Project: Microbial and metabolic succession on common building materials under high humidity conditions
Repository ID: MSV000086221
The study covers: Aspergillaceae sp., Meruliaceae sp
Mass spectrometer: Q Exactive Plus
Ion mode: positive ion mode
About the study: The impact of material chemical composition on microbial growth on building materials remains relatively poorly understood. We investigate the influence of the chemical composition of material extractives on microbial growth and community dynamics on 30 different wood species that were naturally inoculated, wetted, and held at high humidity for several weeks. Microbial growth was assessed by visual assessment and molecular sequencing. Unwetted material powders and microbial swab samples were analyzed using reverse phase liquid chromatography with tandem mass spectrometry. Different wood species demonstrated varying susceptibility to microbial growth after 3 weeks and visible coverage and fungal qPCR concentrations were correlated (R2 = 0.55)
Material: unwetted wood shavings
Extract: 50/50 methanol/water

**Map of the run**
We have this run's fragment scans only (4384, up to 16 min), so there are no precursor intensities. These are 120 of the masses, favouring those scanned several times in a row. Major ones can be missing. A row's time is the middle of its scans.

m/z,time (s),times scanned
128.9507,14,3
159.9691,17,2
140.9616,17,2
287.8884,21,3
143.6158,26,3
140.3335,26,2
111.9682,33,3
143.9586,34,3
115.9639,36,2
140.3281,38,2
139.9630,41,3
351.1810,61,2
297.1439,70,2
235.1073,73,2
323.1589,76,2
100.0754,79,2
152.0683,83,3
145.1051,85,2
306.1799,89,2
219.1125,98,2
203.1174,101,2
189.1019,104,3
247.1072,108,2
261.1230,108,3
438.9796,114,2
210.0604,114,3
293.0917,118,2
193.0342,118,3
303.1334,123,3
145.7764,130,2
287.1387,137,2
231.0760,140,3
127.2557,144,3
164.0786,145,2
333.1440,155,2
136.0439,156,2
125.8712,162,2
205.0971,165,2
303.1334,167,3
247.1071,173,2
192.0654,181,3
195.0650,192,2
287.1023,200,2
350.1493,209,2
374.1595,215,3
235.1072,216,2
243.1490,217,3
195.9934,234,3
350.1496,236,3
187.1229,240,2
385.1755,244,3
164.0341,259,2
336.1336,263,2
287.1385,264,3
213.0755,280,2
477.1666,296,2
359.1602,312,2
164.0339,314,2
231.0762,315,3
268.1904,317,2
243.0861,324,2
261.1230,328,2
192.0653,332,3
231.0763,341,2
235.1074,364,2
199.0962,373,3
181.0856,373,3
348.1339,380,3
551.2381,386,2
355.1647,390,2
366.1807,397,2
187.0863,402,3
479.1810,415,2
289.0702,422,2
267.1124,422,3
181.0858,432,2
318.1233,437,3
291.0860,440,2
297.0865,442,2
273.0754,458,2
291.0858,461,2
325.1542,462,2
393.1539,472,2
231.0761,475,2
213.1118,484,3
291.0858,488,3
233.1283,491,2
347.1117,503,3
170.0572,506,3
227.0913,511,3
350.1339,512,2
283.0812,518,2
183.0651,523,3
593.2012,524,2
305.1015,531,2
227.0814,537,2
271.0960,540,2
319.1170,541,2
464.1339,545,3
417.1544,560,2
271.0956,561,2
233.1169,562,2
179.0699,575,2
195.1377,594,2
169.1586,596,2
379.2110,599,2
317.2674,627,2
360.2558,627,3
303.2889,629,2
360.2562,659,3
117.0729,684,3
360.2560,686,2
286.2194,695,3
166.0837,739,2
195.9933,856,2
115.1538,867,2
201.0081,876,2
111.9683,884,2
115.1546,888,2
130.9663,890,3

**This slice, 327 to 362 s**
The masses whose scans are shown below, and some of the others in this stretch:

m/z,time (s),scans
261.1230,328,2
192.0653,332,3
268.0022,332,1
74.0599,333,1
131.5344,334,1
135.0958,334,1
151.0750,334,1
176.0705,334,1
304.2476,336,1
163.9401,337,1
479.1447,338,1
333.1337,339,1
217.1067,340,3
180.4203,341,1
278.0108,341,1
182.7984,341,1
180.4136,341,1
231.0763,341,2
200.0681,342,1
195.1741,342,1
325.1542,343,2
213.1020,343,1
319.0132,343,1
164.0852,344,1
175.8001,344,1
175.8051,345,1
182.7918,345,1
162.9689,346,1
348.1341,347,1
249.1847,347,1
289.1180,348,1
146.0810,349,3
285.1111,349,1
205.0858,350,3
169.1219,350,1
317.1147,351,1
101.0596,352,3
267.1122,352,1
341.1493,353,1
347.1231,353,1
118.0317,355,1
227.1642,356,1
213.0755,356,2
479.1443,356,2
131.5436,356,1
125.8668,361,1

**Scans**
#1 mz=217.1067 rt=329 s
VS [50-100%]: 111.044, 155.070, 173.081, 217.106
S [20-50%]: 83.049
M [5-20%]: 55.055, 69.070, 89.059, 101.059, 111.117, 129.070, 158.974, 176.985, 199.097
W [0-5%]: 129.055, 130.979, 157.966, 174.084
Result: [M+H]+ of C10H16O5; best candidate, uncertain: Lactone G (AA-DEG), O=C1CCCCC(=O)OCCOCCO1. Confidence 0.61.
Structure candidates for C10H16O5 [M+H]+, most likely first: 0.61 Lactone G (AA-DEG), O=C1CCCCC(=O)OCCOCCO1 | 0.39 something else
Fragment ions: 217.106: C10H17O5+ precursor | 199.097: C10H15O4+ (loss of H2O) | 173.081: C8H13O4+ (loss of C2H4O) | 155.070: C8H11O3+ (loss of C2H6O2) | 129.055: C6H9O3+ (loss of C4H8O2) | 111.117: C8H15+ | 111.044: C6H7O2+ | 101.059: C5H9O2+ | 89.059: C4H9O2+ | 83.049: C5H7O+ | 69.070: C5H9+ | 55.055: C4H7+

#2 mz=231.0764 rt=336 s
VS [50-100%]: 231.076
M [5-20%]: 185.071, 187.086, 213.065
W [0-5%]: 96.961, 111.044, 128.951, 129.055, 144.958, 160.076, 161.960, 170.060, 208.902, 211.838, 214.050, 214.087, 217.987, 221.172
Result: Ion C12H11N2O3+, likely [M+H]+ of C12H10N2O3; structure open. Confidence 0.78.
Structure candidates for C12H10N2O3 [M+H]+, most likely first: 0.09 O=C1NC(C(=O)O)Cc2c[nH]c3cccc1c23 | 0.06 O=C(O)c1cc2c([nH]1)C(=O)C=C1NCC3CC123 | 0.05 O=C1NC(C(=O)O)Cc2c1[nH]c1ccccc21 | 0.80 something else
Fragment ions: 231.076: C12H11N2O3+ precursor | 214.050: C12H8NO3+ (loss of NH3) | 213.065: C12H9N2O2+ (loss of H2O) | 187.086: C11H11N2O+ (loss of CO2) | 185.071: C11H9N2O+ (loss of CH2O2) | 170.060: C11H8NO+ (loss of CH3NO2) | 160.076: C10H10NO+ (loss of C2HNO2) | 111.044: C6H7O2+

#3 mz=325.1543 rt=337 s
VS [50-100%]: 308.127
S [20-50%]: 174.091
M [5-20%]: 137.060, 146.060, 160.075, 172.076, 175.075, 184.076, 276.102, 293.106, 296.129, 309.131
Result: Ion formula C19H21N2O3+; adduct and structure open. Confidence 1.00.
Fragment ions: 308.127: C19H18NO3+ (loss of NH3) | 296.129: C18H18NO3+ (loss of CH3N) | 276.102: C18H14NO2+ | 184.076: C12H10NO+ | 175.075: C11H11O2+ | 174.091: C11H12NO+ | 172.076: C11H10NO+ | 160.075: C10H10NO+ | 146.060: C9H8NO+ | 137.060: C8H9O2+

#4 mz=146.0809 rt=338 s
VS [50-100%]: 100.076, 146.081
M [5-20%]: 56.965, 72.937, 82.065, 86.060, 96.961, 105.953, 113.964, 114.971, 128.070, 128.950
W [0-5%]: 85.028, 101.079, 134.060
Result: Ion C6H12NO3+, likely [M+H]+ of C6H11NO3; structure open. Confidence 0.92.
Fragment ions: 146.081: C6H12NO3+ precursor | 128.070: C6H10NO2+ (loss of H2O) | 100.076: C5H10NO+ (loss of CH2O2) | 86.060: C4H8NO+ (loss of C2H4O2) | 85.028: C4H5O2+ (loss of C2H7NO) | 82.065: C5H8N+ (loss of CH2O2 + H2O)

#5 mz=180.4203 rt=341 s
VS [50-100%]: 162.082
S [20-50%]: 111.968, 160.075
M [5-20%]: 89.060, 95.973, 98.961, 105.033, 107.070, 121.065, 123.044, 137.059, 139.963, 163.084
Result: No annotation.

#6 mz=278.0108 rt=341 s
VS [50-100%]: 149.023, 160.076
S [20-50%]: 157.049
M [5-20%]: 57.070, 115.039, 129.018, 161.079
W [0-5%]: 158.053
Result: By mass alone: 57.070 C4H9+.

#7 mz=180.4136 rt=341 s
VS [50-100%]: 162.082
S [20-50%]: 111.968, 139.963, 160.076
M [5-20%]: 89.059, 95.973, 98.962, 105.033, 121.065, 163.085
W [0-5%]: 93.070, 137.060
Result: Not annotated.

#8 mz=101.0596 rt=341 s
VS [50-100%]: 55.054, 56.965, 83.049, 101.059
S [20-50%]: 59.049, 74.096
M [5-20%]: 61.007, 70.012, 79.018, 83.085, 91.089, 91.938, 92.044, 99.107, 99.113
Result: Ion formula C5H9O2+; adduct and structure open. May be an in-source fragment. Confidence 1.00.
Fragment ions: 101.059: C5H9O2+ precursor | 83.049: C5H7O+ (loss of H2O) | 59.049: C3H7O+ (loss of C2H2O) | 55.054: C4H7+ (loss of CH2O2)

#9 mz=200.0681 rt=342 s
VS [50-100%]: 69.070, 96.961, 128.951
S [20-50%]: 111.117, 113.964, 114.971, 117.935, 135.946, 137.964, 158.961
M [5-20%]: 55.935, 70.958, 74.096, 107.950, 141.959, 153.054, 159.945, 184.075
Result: By mass alone: 74.096 C4H12N+, 69.070 C5H9+.

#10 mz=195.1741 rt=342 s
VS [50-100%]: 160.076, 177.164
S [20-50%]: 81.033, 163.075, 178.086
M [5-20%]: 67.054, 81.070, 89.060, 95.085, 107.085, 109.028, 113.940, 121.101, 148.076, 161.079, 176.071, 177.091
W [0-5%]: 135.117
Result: Ion formula C13H23O+; adduct and structure open. Some main peaks are unassigned, so the spectrum may be mixed.

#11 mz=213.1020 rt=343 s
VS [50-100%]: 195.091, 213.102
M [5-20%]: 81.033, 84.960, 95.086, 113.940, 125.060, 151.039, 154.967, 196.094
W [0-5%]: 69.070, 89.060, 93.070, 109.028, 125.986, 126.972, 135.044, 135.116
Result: Ion C13H13N2O+, likely [M+H]+ of C13H12N2O; structure open. Confidence 0.83.
Fragment ions: 213.102: C13H13N2O+ precursor | 195.091: C13H11N2+ (loss of H2O) | 93.070: C7H9+ | 81.033: C5H5O+ | 69.070: C5H9+

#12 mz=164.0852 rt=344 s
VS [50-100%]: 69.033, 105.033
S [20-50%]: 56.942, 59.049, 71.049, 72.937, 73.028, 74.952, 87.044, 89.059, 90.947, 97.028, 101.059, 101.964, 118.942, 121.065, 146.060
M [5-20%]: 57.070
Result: By mass alone: 89.059 C4H9O2+, 59.049 C3H7O+, 57.070 C4H9+.

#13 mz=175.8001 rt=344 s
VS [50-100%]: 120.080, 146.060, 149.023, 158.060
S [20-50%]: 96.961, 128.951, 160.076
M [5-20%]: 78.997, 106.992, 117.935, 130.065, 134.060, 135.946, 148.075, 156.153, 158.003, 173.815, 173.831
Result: Not annotated.

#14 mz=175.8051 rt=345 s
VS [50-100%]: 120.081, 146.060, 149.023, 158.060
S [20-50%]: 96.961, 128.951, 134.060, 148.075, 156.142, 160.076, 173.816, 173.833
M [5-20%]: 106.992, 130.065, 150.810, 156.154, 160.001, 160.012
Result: No confident match or formula.

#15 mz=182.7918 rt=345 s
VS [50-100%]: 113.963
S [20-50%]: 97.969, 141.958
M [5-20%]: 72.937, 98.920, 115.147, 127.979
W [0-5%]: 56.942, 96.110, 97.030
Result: Reads as inorganic or metal-containing ion. Confidence 0.65.

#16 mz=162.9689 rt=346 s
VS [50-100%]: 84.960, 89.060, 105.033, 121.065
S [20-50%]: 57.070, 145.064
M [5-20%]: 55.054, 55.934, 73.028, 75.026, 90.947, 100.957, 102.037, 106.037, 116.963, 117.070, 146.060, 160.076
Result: Not annotated.

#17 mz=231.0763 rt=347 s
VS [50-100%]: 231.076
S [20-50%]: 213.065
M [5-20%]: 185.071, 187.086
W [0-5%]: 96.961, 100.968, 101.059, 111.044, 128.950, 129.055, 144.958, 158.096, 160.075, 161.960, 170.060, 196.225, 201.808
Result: Ion formula C12H11N2O3+; adduct and structure open. Confidence 0.99.
Fragment ions: 231.076: C12H11N2O3+ precursor | 213.065: C12H9N2O2+ (loss of H2O) | 187.086: C11H11N2O+ (loss of CO2) | 185.071: C11H9N2O+ (loss of CH2O2) | 170.060: C11H8NO+ (loss of CH3NO2) | 160.075: C10H10NO+ (loss of C2HNO2) | 111.044: C6H7O2+

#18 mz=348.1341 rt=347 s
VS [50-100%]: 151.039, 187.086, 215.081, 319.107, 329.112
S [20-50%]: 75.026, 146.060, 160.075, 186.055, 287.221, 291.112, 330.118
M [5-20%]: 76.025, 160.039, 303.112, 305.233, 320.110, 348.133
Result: Ion C20H18N3O3+, likely [M+H]+ of C20H17N3O3; structure open. Confidence 0.83.
Fragment ions: 348.133: C20H18N3O3+ precursor | 319.107: C19H15N2O3+ (loss of CH3N) | 303.112: C19H15N2O2+ (loss of CH3NO) | 291.112: C18H15N2O2+ (loss of C2H3NO) | 215.081: C12H11N2O2+ | 187.086: C11H11N2O+ | 186.055: C11H8NO2+ | 160.075: C10H10NO+ | 160.039: C9H6NO2+ | 151.039: C8H7O3+ | 146.060: C9H8NO+

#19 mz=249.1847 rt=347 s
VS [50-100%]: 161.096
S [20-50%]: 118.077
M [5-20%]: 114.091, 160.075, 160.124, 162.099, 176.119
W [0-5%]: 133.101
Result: Ion C16H25O2+, likely [M+H]+ of C16H24O2; structure open. Confidence 0.76.
Fragment ions: 161.096: C11H13O+ (loss of C5H12O) | 133.101: C10H13+ | 118.077: C9H10+•

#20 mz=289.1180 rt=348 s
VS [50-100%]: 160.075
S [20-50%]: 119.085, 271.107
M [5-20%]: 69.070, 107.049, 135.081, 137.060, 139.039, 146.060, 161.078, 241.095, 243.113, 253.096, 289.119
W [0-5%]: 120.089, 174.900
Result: Ion C15H17N2O4+, likely [M+H]+ of C15H16N2O4; structure open. Confidence 0.72.
Structure candidates for C15H16N2O4 [M+H]+, most likely first: 0.19 Apaziquone, Cn1c(C=CCO)c(CO)c2c1C(=O)C=C(N1CC1)C2=O | 0.11 O=C(O)C1CCC(=O)N1CCc1c[nH]c2ccc(O)cc12 (in silico) | 0.70 something else
Fragment ions: 289.119: C15H17N2O4+ precursor | 271.107: C15H15N2O3+ (loss of H2O) | 253.096: C15H13N2O2+ (loss of 2 H2O) | 243.113: C14H15N2O2+ (loss of CH2O2) | 160.075: C10H10NO+ | 146.060: C9H8NO+ | 139.039: C7H7O3+ | 137.060: C8H9O2+ | 135.081: C9H11O+ | 119.085: C9H11+ | 107.049: C7H7O+ | 69.070: C5H9+

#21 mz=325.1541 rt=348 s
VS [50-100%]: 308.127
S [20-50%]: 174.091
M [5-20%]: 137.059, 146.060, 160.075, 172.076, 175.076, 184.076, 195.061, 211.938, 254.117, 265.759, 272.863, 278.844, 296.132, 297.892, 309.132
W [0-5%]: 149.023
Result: Ion formula C19H21N2O3+; adduct and structure open. Confidence 1.00.
Fragment ions: 308.127: C19H18NO3+ (loss of NH3) | 254.117: C16H16NO2+ (loss of C3H5NO) | 184.076: C12H10NO+ | 175.076: C11H11O2+ | 174.091: C11H12NO+ | 172.076: C11H10NO+ | 160.075: C10H10NO+ | 149.023: C8H5O3+ | 146.060: C9H8NO+ | 137.059: C8H9O2+

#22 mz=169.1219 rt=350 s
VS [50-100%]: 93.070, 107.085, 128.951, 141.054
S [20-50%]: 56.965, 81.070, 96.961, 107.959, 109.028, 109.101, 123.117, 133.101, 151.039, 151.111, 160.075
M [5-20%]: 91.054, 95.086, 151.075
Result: Ion formula C10H17O2+; adduct and structure open. This scan alone may not settle the call.

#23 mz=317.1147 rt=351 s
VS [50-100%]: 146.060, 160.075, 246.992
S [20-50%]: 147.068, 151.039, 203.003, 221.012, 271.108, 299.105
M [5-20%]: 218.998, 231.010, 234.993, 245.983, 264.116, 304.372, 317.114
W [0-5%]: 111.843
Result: Reads as calcium adduct ion (CaC12H23NO6+). Confidence 0.56.

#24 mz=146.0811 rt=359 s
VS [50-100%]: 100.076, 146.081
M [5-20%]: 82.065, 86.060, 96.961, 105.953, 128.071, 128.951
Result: Ion C6H12NO3+, likely [M+H]+ of C6H11NO3; structure open. Confidence 0.98.
Structure candidates for C6H11NO3 [M+H]+, most likely first: 0.07 CN1CC(O)CC1C(=O)O | 0.06 O=C(O)C1CCC(O)CN1 | 0.87 something else
Fragment ions: 146.081: C6H12NO3+ precursor | 128.071: C6H10NO2+ (loss of H2O) | 100.076: C5H10NO+ (loss of CH2O2) | 86.060: C4H8NO+ (loss of C2H4O2) | 82.065: C5H8N+ (loss of CH2O2 + H2O)

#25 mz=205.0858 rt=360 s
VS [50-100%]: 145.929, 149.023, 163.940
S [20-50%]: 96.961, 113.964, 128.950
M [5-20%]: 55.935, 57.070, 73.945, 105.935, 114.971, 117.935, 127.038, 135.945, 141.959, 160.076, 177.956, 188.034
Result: [M+H-H2O]+ of C12H14O4; best candidate, uncertain: Monobutyl phthalate, CCCCOC(=O)c1ccccc1C(=O)O. Some main peaks are unassigned, so the spectrum may be mixed.

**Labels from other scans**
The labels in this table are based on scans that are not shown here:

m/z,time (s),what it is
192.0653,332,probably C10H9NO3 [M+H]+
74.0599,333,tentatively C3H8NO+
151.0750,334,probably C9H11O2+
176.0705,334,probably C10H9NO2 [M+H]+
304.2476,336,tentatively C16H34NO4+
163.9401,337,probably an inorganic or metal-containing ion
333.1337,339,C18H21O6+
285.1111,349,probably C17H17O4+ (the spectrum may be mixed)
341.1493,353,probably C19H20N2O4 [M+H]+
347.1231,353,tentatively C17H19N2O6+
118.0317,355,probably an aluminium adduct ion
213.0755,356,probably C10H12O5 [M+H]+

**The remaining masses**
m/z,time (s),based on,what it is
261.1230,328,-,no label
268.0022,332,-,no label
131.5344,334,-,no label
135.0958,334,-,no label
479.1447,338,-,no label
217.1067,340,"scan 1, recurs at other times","tentatively Lactone G (AA-DEG), C10H16O5 [M+H]+, usually a lab contaminant (perhaps background, or a peak's tail)"
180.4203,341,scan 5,no label
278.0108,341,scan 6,no label
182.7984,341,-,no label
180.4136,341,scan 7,no label
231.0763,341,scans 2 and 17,probably C12H10N2O3 [M+H]+
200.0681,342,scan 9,no label
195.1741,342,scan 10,probably C13H23O+ (the spectrum may be mixed)
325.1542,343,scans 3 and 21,C19H21N2O3+
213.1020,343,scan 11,probably C13H12N2O [M+H]+
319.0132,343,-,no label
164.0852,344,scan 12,no label
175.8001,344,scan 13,no label
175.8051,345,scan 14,no label
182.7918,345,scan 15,probably an inorganic or metal-containing ion
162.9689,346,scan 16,no label
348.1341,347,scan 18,probably C20H17N3O3 [M+H]+
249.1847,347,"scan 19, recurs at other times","probably C16H24O2 [M+H]+ (perhaps background, or a peak's tail)"
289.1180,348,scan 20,probably C15H16N2O4 [M+H]+
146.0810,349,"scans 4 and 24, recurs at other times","probably C6H11NO3 [M+H]+ (perhaps background, or a peak's tail)"
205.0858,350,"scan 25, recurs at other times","tentatively Monobutyl phthalate, C12H14O4 [M+H-H2O]+ (the spectrum may be mixed), usually a lab contaminant (perhaps background, or a peak's tail)"
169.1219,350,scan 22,probably C10H17O2+
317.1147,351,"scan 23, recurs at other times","probably a calcium adduct ion (perhaps background, or a peak's tail)"
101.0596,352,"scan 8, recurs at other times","C5H9O2+ (perhaps background, or a peak's tail)"
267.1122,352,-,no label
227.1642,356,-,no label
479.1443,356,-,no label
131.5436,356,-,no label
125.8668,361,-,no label